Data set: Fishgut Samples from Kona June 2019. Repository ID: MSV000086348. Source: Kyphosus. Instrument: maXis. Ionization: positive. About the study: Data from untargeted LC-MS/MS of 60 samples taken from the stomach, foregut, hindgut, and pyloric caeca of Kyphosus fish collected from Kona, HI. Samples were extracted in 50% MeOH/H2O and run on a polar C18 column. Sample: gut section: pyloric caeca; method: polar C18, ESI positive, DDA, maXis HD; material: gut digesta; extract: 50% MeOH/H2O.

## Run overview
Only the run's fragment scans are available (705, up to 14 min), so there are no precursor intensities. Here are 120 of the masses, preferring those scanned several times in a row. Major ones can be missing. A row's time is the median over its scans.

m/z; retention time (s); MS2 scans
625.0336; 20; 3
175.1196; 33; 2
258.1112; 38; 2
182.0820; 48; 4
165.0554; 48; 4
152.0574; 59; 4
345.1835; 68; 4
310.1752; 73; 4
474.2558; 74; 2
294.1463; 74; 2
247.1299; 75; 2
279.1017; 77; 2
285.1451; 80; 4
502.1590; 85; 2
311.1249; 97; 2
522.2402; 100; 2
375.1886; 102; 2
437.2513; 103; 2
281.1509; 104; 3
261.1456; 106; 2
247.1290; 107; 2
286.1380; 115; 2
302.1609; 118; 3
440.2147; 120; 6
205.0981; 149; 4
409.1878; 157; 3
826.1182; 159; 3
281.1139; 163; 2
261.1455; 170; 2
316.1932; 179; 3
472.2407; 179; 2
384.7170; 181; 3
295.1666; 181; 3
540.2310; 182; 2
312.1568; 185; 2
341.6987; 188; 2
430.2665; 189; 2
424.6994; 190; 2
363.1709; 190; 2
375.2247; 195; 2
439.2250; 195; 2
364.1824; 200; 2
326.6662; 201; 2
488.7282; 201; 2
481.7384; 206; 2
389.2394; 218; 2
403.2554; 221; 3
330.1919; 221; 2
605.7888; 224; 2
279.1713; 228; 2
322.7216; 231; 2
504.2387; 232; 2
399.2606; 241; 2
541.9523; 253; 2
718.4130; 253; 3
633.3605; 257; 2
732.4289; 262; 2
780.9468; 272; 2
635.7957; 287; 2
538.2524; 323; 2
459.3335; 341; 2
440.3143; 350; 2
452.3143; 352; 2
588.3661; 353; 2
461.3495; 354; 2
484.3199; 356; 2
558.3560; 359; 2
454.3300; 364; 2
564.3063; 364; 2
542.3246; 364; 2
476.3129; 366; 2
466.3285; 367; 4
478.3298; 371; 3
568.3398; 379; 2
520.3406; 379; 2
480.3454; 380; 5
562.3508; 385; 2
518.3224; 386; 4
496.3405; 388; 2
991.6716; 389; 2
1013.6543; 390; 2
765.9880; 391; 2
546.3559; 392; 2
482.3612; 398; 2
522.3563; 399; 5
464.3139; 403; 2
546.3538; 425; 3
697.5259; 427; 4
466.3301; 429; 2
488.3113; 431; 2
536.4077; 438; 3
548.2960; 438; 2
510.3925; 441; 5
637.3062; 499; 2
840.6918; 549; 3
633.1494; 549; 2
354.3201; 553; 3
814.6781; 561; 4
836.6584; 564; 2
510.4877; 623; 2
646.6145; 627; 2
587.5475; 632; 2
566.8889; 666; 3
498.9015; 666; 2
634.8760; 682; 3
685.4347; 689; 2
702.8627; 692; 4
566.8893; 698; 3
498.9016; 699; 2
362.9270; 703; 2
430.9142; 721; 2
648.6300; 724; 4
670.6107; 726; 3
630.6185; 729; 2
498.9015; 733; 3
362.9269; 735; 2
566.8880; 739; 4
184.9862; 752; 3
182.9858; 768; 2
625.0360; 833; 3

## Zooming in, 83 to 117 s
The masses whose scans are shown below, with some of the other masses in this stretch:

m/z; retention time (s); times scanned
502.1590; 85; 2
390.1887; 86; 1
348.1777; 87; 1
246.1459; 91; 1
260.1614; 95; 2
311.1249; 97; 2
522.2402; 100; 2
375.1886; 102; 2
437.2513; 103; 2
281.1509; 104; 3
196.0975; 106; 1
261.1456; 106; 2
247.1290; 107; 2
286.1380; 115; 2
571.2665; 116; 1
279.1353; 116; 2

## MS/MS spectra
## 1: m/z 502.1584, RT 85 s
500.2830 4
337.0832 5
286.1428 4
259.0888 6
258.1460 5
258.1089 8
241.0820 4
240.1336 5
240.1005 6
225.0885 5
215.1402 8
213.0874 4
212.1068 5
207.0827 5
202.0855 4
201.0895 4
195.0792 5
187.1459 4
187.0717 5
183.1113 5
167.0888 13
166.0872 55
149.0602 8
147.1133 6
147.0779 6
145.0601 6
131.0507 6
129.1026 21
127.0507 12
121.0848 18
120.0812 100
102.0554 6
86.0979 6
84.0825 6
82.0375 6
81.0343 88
Fragments with one fitting formula: 147.1133 C6H15N2O2+, 127.0507 C5H7N2O2+, 102.0554 C4H8NO2+, 86.0979 C5H12N+, 81.0343 C5H5O+.

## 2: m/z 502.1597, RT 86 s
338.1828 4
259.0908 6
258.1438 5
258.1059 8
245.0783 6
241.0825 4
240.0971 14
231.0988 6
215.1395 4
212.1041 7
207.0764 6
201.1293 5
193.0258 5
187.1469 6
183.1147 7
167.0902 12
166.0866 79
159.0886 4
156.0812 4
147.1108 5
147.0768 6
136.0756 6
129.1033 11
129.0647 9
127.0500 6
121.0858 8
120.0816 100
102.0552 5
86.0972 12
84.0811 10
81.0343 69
Fragments with one fitting formula: 147.0768 C5H11N2O3+, 86.0972 C5H12N+, 84.0811 C5H10N+, 81.0343 C5H5O+.

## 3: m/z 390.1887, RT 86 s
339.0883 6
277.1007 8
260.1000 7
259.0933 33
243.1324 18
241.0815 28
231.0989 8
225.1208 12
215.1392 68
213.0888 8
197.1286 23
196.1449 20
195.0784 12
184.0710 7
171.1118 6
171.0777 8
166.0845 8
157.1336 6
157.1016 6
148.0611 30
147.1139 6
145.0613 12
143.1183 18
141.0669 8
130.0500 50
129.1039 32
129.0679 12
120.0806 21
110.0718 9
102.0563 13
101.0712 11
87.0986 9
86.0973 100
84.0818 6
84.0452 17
[M+H]+ of C16H27N3O8; a weak lead is Leu-Glu-Glu, CC(C)CC(N)C(=O)NC(CCC(=O)O)C(=O)NC(CCC(=O)O)C(=O)O or something close to it. Likely class: Polypeptides.
Candidates for C16H27N3O8 [M+H]+, with the chance of each: Leu-Glu-Glu, CC(C)CC(N)C(=O)NC(CCC(=O)O)C(=O)NC(CCC(=O)O)C(=O)O (0.40) | Ile-Glu-Glu, CCC(C)C(N)C(=O)NC(CCC(=O)O)C(=O)NC(CCC(=O)O)C(=O)O (0.06) | not listed (0.54)
Peaks: m/z 259.0933 C10H15N2O6+ | m/z 241.0815 C10H13N2O5+ | m/z 231.0989 C9H15N2O5+ | m/z 215.1392 C10H19N2O3+ | m/z 213.0888 C9H13N2O4+ | m/z 197.1286 C10H17N2O2+ | m/z 196.1449 C10H18N3O+ | m/z 195.0784 C9H11N2O3+ | m/z 171.0777 C7H11N2O3+ | m/z 157.1336 C8H17N2O+ | m/z 157.1016 C12H13+ | m/z 148.0611 C5H10NO4+ | m/z 147.1139 C6H15N2O2+ | m/z 145.0613 C5H9N2O3+ | m/z 143.1183 C7H15N2O+ | m/z 141.0669 C6H9N2O2+ | m/z 130.0500 C5H8NO3+ | m/z 110.0718 C5H8N3+ | m/z 102.0563 C4H8NO2+ | m/z 101.0712 C4H9N2O+ | m/z 86.0973 C5H12N+ | m/z 84.0818 C5H10N+ | m/z 84.0452 C4H6NO+

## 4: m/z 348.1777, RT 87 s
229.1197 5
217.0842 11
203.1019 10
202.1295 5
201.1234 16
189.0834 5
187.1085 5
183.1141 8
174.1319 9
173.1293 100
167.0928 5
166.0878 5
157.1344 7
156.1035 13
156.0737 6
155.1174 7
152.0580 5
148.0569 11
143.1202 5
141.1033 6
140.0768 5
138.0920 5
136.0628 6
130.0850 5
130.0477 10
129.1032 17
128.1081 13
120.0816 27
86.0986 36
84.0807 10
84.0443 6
Ion C14H26N3O7+, likely [M+H]+ of C14H25N3O7; structure open.
Peaks: m/z 229.1197 C10H17N2O4+ | m/z 217.0842 C8H13N2O5+ | m/z 201.1234 C9H17N2O3+ | m/z 187.1085 C8H15N2O3+ | m/z 183.1141 C9H15N2O2+ | m/z 173.1293 C8H17N2O2+ | m/z 167.0928 C6H15O5+ | m/z 166.0878 C9H12NO2+ | m/z 157.1344 C8H17N2O+ | m/z 156.1035 C8H14NO2+ | m/z 141.1033 C7H13N2O+ | m/z 138.0920 C8H12NO+ | m/z 128.1081 C7H14NO+ | m/z 84.0807 C5H10N+ | m/z 84.0443 C4H6NO+

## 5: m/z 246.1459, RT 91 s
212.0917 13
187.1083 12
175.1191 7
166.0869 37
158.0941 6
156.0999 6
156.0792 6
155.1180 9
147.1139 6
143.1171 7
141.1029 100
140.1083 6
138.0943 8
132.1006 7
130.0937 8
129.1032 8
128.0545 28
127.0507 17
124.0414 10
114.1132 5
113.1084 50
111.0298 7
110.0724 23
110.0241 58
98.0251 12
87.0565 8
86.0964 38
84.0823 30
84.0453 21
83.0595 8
[M+H]+ of C10H19N3O4; a weak lead is Asn-Leu, CC(C)CC(NC(=O)C(N)CC(N)=O)C(=O)O or something close to it. Likely class: Carboxylic acids and derivatives.
Peaks: m/z 187.1083 C8H15N2O3+ | m/z 166.0869 C9H12NO2+ | m/z 155.1180 C8H15N2O+ | m/z 147.1139 C6H15N2O2+ | m/z 141.1029 C7H13N2O+ | m/z 140.1083 C8H14NO+ | m/z 127.0507 C5H7N2O2+ | m/z 113.1084 C6H13N2+ | m/z 110.0724 C5H8N3+ | m/z 110.0241 C5H4NO2+ | m/z 98.0251 C4H4NO2+ | m/z 87.0565 C3H7N2O+ | m/z 86.0964 C5H12N+ | m/z 84.0823 C5H10N+ | m/z 84.0453 C4H6NO+

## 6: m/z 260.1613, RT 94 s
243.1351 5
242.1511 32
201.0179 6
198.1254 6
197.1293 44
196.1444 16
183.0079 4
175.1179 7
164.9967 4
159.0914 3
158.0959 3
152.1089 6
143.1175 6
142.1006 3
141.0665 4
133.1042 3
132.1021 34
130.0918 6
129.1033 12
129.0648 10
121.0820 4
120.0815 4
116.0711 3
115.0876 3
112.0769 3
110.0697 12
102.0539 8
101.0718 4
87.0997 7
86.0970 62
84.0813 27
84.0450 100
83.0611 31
[M+H]+ of C11H21N3O4; a weak lead is Gln-Leu, CC(C)CC(NC(=O)C(N)CCC(N)=O)C(=O)O or something close to it. Likely class: Carboxylic acids and derivatives.
Peaks: m/z 243.1351 C11H19N2O4+ | m/z 242.1511 C11H20N3O3+ | m/z 198.1254 C9H16N3O2+ | m/z 197.1293 C10H17N2O2+ | m/z 196.1444 C10H18N3O+ | m/z 143.1175 C7H15N2O+ | m/z 141.0665 C6H9N2O2+ | m/z 132.1021 C6H14NO2+ | m/z 101.0718 C4H9N2O+ | m/z 86.0970 C5H12N+ | m/z 84.0813 C5H10N+ | m/z 84.0450 C4H6NO+ | m/z 83.0611 C4H7N2+

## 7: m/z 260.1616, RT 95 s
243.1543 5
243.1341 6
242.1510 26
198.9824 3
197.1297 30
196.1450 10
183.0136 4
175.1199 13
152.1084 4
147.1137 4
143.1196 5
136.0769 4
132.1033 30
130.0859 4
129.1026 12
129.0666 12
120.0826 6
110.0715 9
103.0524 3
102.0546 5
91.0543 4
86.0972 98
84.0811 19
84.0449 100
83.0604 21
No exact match. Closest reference: gamma-Glutamylleucine, CC(C)CC(NC(=O)CCC(N)C(=O)O)C(=O)O ([M+H]+ 261.1445), shifted by -0.9840 (+HN -O). Ion C11H22N3O4+, neutral C11H21N3O4. Treat the relationship as a lead only.
Peaks: m/z 243.1341 C11H19N2O4+ | m/z 242.1510 C11H20N3O3+ | m/z 197.1297 C10H17N2O2+ | m/z 152.1084 C9H14NO+ | m/z 132.1033 C6H14NO2+ | m/z 129.0666 C5H9N2O2+ | m/z 102.0546 C4H8NO2+ | m/z 86.0972 C5H12N+ | m/z 84.0449 C4H6NO+ | m/z 83.0604 C4H7N2+

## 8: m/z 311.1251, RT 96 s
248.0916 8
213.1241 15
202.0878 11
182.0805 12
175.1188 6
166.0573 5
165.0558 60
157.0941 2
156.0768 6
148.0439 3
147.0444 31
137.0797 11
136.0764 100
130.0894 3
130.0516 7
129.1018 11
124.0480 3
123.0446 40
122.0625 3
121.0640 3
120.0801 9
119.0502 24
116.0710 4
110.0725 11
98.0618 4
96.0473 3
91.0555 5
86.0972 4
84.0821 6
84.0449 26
[M+H]+ of C14H18N2O6. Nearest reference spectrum Glutamyltyrosine, C(=O)(O)C(N)CCC(=O)NC(Cc1ccc(O)cc1)C(=O)O; the fit is partial, so an isomer is as likely. Compound class: Carboxylic acids and derivatives.
Peaks: m/z 248.0916 C13H14NO4+ | m/z 202.0878 C12H12NO2+ | m/z 165.0558 C9H9O3+ | m/z 147.0444 C9H7O2+ | m/z 136.0764 C8H10NO+ | m/z 130.0516 C5H8NO3+ | m/z 123.0446 C7H7O2+ | m/z 119.0502 C8H7O+ | m/z 91.0555 C7H7+ | m/z 84.0449 C4H6NO+

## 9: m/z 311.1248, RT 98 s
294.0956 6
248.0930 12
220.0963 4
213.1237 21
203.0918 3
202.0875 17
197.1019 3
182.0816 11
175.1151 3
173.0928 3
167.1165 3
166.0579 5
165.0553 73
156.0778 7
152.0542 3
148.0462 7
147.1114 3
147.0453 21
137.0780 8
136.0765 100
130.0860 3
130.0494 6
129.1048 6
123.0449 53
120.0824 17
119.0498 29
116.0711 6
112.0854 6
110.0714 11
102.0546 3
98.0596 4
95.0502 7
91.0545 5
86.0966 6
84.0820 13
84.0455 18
Level 3: C14H18N2O6 | [M+H]+ | Glutamyltyrosine or isomer | NC(CCC(=O)NC(Cc1ccc(O)cc1)C(=O)O)C(=O)O. Compound class: Carboxylic acids and derivatives.
Peaks: m/z 248.0930 C13H14NO4+ | m/z 202.0875 C12H12NO2+ | m/z 182.0816 C9H12NO3+ | m/z 165.0553 C9H9O3+ | m/z 147.0453 C9H7O2+ | m/z 136.0765 C8H10NO+ | m/z 130.0494 C5H8NO3+ | m/z 123.0449 C7H7O2+ | m/z 119.0498 C8H7O+ | m/z 95.0502 C6H7O+ | m/z 91.0545 C7H7+ | m/z 84.0455 C4H6NO+

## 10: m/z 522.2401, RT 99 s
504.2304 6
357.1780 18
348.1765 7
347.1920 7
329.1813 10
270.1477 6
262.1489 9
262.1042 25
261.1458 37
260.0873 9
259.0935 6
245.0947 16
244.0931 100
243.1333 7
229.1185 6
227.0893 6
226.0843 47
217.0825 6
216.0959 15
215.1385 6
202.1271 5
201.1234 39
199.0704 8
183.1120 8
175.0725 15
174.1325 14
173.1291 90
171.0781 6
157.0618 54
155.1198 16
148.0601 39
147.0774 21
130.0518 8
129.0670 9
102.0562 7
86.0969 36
Fragments with one fitting formula: 102.0562 C4H8NO2+, 86.0969 C5H12N+. Often a marker: 86.0969 (leucine or isoleucine immonium); isomers are possible.

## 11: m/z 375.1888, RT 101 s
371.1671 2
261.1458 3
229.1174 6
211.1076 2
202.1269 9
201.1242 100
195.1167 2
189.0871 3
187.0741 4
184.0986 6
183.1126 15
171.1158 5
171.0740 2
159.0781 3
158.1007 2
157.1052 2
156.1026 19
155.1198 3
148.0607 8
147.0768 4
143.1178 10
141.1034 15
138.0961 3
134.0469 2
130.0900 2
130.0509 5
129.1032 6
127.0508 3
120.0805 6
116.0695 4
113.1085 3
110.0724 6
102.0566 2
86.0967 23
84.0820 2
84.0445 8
Ion C15H27N4O7+, likely [M+H]+ of C15H26N4O7; structure open. Likely class: Polypeptides.
Peaks: m/z 201.1242 C9H17N2O3+ | m/z 184.0986 C9H14NO3+ | m/z 183.1126 C9H15N2O2+ | m/z 156.1026 C8H14NO2+ | m/z 148.0607 C5H10NO4+ | m/z 147.0768 C5H11N2O3+ | m/z 143.1178 C7H15N2O+ | m/z 141.1034 C7H13N2O+ | m/z 130.0509 C5H8NO3+ | m/z 110.0724 C5H8N3+ | m/z 86.0967 C5H12N+ | m/z 84.0445 C4H6NO+

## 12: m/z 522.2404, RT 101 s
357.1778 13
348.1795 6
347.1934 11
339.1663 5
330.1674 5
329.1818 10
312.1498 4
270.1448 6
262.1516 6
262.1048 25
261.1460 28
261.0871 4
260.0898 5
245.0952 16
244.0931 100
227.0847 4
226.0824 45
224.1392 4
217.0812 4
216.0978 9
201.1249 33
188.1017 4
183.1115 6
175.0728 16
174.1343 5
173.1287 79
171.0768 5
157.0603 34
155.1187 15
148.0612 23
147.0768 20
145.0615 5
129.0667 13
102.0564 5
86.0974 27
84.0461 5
Fragments with one fitting formula: 147.0768 C5H11N2O3+, 86.0974 C5H12N+. Often a marker: 86.0974 (leucine or isoleucine immonium); isomers are possible.

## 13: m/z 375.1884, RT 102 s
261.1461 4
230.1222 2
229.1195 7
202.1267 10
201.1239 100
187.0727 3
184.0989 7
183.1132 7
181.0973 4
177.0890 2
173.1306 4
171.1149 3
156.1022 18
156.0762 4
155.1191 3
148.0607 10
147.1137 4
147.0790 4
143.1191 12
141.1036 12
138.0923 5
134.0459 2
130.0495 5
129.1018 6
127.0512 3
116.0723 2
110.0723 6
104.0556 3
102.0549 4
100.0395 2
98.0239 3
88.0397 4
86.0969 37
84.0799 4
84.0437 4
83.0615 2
Ion C15H27N4O7+, likely [M+H]+ of C15H26N4O7; structure open. Likely class: Polypeptides.
Peaks: m/z 229.1195 C10H17N2O4+ | m/z 201.1239 C9H17N2O3+ | m/z 184.0989 C9H14NO3+ | m/z 183.1132 C9H15N2O2+ | m/z 156.1022 C8H14NO2+ | m/z 148.0607 C5H10NO4+ | m/z 143.1191 C7H15N2O+ | m/z 141.1036 C7H13N2O+ | m/z 138.0923 C8H12NO+ | m/z 110.0723 C5H8N3+ | m/z 102.0549 C4H8NO2+ | m/z 88.0397 C3H6NO2+ | m/z 86.0969 C5H12N+

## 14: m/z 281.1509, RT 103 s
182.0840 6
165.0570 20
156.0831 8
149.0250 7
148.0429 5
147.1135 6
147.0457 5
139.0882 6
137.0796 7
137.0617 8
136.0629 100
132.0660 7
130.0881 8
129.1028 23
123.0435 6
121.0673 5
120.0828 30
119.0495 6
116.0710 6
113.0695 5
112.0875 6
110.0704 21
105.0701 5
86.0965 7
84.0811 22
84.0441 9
Fragments with one fitting formula: 139.0882 C7H11N2O+, 132.0660 C5H10NO3+, 116.0710 C5H10NO2+, 86.0965 C5H12N+, 84.0811 C5H10N+, 84.0441 C4H6NO+. Often a marker: 84.0811 (lysine or pipecolate immonium); isomers are possible. Candidate ion formulas, none certain: C14H21N2O4+, score 0.10.

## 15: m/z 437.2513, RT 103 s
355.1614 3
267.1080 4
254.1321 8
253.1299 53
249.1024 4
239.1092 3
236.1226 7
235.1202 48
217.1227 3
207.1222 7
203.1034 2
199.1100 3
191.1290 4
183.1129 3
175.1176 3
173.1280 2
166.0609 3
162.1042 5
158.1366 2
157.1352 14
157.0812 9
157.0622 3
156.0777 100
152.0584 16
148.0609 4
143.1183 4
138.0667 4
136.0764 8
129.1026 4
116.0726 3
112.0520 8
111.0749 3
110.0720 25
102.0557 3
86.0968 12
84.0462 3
Ion C20H33N6O5+, likely [M+H]+ of C20H32N6O5; structure open. Likely class: Polypeptides.
Candidates for C20H32N6O5 [M+H]+, with the chance of each: CCC(C)C(NC(=O)C(C)N)C(=O)N1CCCC1C(=O)NC(Cc1cnc[nH]1)C(=O)O (in silico) (0.11) | CC(C)CC(NC(=O)C(C)N)C(=O)N1CCCC1C(=O)NC(Cc1cnc[nH]1)C(=O)O (in silico) (0.07) | not listed (0.82)
Peaks: m/z 253.1299 C11H17N4O3+ | m/z 235.1202 C11H15N4O2+ | m/z 162.1042 C9H12N3+ | m/z 157.1352 C8H17N2O+ | m/z 156.0777 C6H10N3O2+ | m/z 136.0764 C8H10NO+ | m/z 110.0720 C5H8N3+ | m/z 86.0968 C5H12N+

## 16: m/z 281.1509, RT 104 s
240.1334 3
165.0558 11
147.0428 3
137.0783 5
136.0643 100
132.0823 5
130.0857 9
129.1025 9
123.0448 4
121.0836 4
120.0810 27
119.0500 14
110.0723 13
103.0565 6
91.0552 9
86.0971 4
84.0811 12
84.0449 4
Ion formula probably C14H21N2O4+.
Candidates for C14H20N2O4 [M+H]+, with the chance of each: 2-(5-aminopentanoylamino)-3-(4-hydroxyphenyl)propanoic acid, NCCCCC(=O)NC(Cc1ccc(O)cc1)C(=O)O (0.27) | Val-Tyr, CC(C)C(N)C(=O)NC(Cc1ccc(O)cc1)C(=O)O (0.06) | not listed (0.67)
Peaks: m/z 165.0558 C9H9O3+ | m/z 136.0643 C7H8N2O+• | m/z 132.0823 C9H10N+ | m/z 123.0448 C7H7O2+ | m/z 119.0500 C8H7O+ | m/z 91.0552 C7H7+ | m/z 84.0811 C5H10N+

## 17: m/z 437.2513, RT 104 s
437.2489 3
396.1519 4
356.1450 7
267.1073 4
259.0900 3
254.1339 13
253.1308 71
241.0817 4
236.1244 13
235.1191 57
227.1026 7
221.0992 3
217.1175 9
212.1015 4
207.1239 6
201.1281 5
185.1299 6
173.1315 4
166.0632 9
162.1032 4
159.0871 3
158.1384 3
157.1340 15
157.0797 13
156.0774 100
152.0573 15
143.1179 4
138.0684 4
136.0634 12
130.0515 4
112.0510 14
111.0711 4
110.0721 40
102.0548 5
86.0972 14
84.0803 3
Ion C20H33N6O5+, likely [M+H]+ of C20H32N6O5; structure open. Likely class: Polypeptides.
Candidates for C20H32N6O5 [M+H]+, with the chance of each: CCC(C)C(NC(=O)C(C)N)C(=O)N1CCCC1C(=O)NC(Cc1cnc[nH]1)C(=O)O (in silico) (0.11) | CC(C)CC(NC(=O)C(C)N)C(=O)N1CCCC1C(=O)NC(Cc1cnc[nH]1)C(=O)O (in silico) (0.07) | not listed (0.82)
Peaks: m/z 437.2489 C20H33N6O5+ precursor | m/z 253.1308 C11H17N4O3+ | m/z 235.1191 C11H15N4O2+ | m/z 201.1281 C14H17O+ | m/z 185.1299 C9H17N2O2+ | m/z 162.1032 C9H12N3+ | m/z 157.1340 C8H17N2O+ | m/z 156.0774 C6H10N3O2+ | m/z 152.0573 C5H6N5O+ | m/z 130.0515 C5H8NO3+ | m/z 112.0510 C4H6N3O+ | m/z 110.0721 C5H8N3+ | m/z 102.0548 C4H8NO2+ | m/z 86.0972 C5H12N+

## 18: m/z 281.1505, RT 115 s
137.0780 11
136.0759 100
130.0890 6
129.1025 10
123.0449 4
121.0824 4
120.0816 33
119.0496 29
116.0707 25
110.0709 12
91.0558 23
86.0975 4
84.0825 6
C14H20N2O4, [M+H]+: Tyrosyl-Valine or an isomer (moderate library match). C(=O)(O)C(NC(=O)C(N)Cc1ccc(O)cc1)C(C)C. Belongs to Organic acids and derivatives > Carboxylic acids and derivatives.
Peaks: m/z 136.0759 C8H10NO+ | m/z 119.0496 C8H7O+ | m/z 116.0707 C5H10NO2+ | m/z 86.0975 C5H12N+

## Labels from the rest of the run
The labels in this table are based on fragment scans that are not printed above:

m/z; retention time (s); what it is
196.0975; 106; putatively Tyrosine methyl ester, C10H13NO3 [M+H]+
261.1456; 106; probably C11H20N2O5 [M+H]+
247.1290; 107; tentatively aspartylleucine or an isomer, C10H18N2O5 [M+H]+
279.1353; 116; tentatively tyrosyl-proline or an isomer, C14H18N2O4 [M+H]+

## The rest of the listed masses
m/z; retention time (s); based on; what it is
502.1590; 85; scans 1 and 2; no label
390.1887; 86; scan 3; tentatively Leu-Glu-Glu or an isomer, C16H27N3O8 [M+H]+
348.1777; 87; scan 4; probably C14H25N3O7 [M+H]+
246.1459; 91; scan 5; tentatively Asn-Leu or an isomer, C10H19N3O4 [M+H]+
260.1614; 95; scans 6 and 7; tentatively Gln-Leu or an isomer, C11H21N3O4 [M+H]+
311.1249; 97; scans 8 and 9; tentatively Glutamyltyrosine or an isomer, C14H18N2O6 [M+H]+
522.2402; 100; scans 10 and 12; no label
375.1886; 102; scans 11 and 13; probably C15H26N4O7 [M+H]+
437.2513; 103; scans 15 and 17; probably C20H32N6O5 [M+H]+
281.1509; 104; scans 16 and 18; tentatively Tyrosyl-Valine or an isomer, C14H20N2O4 [M+H]+
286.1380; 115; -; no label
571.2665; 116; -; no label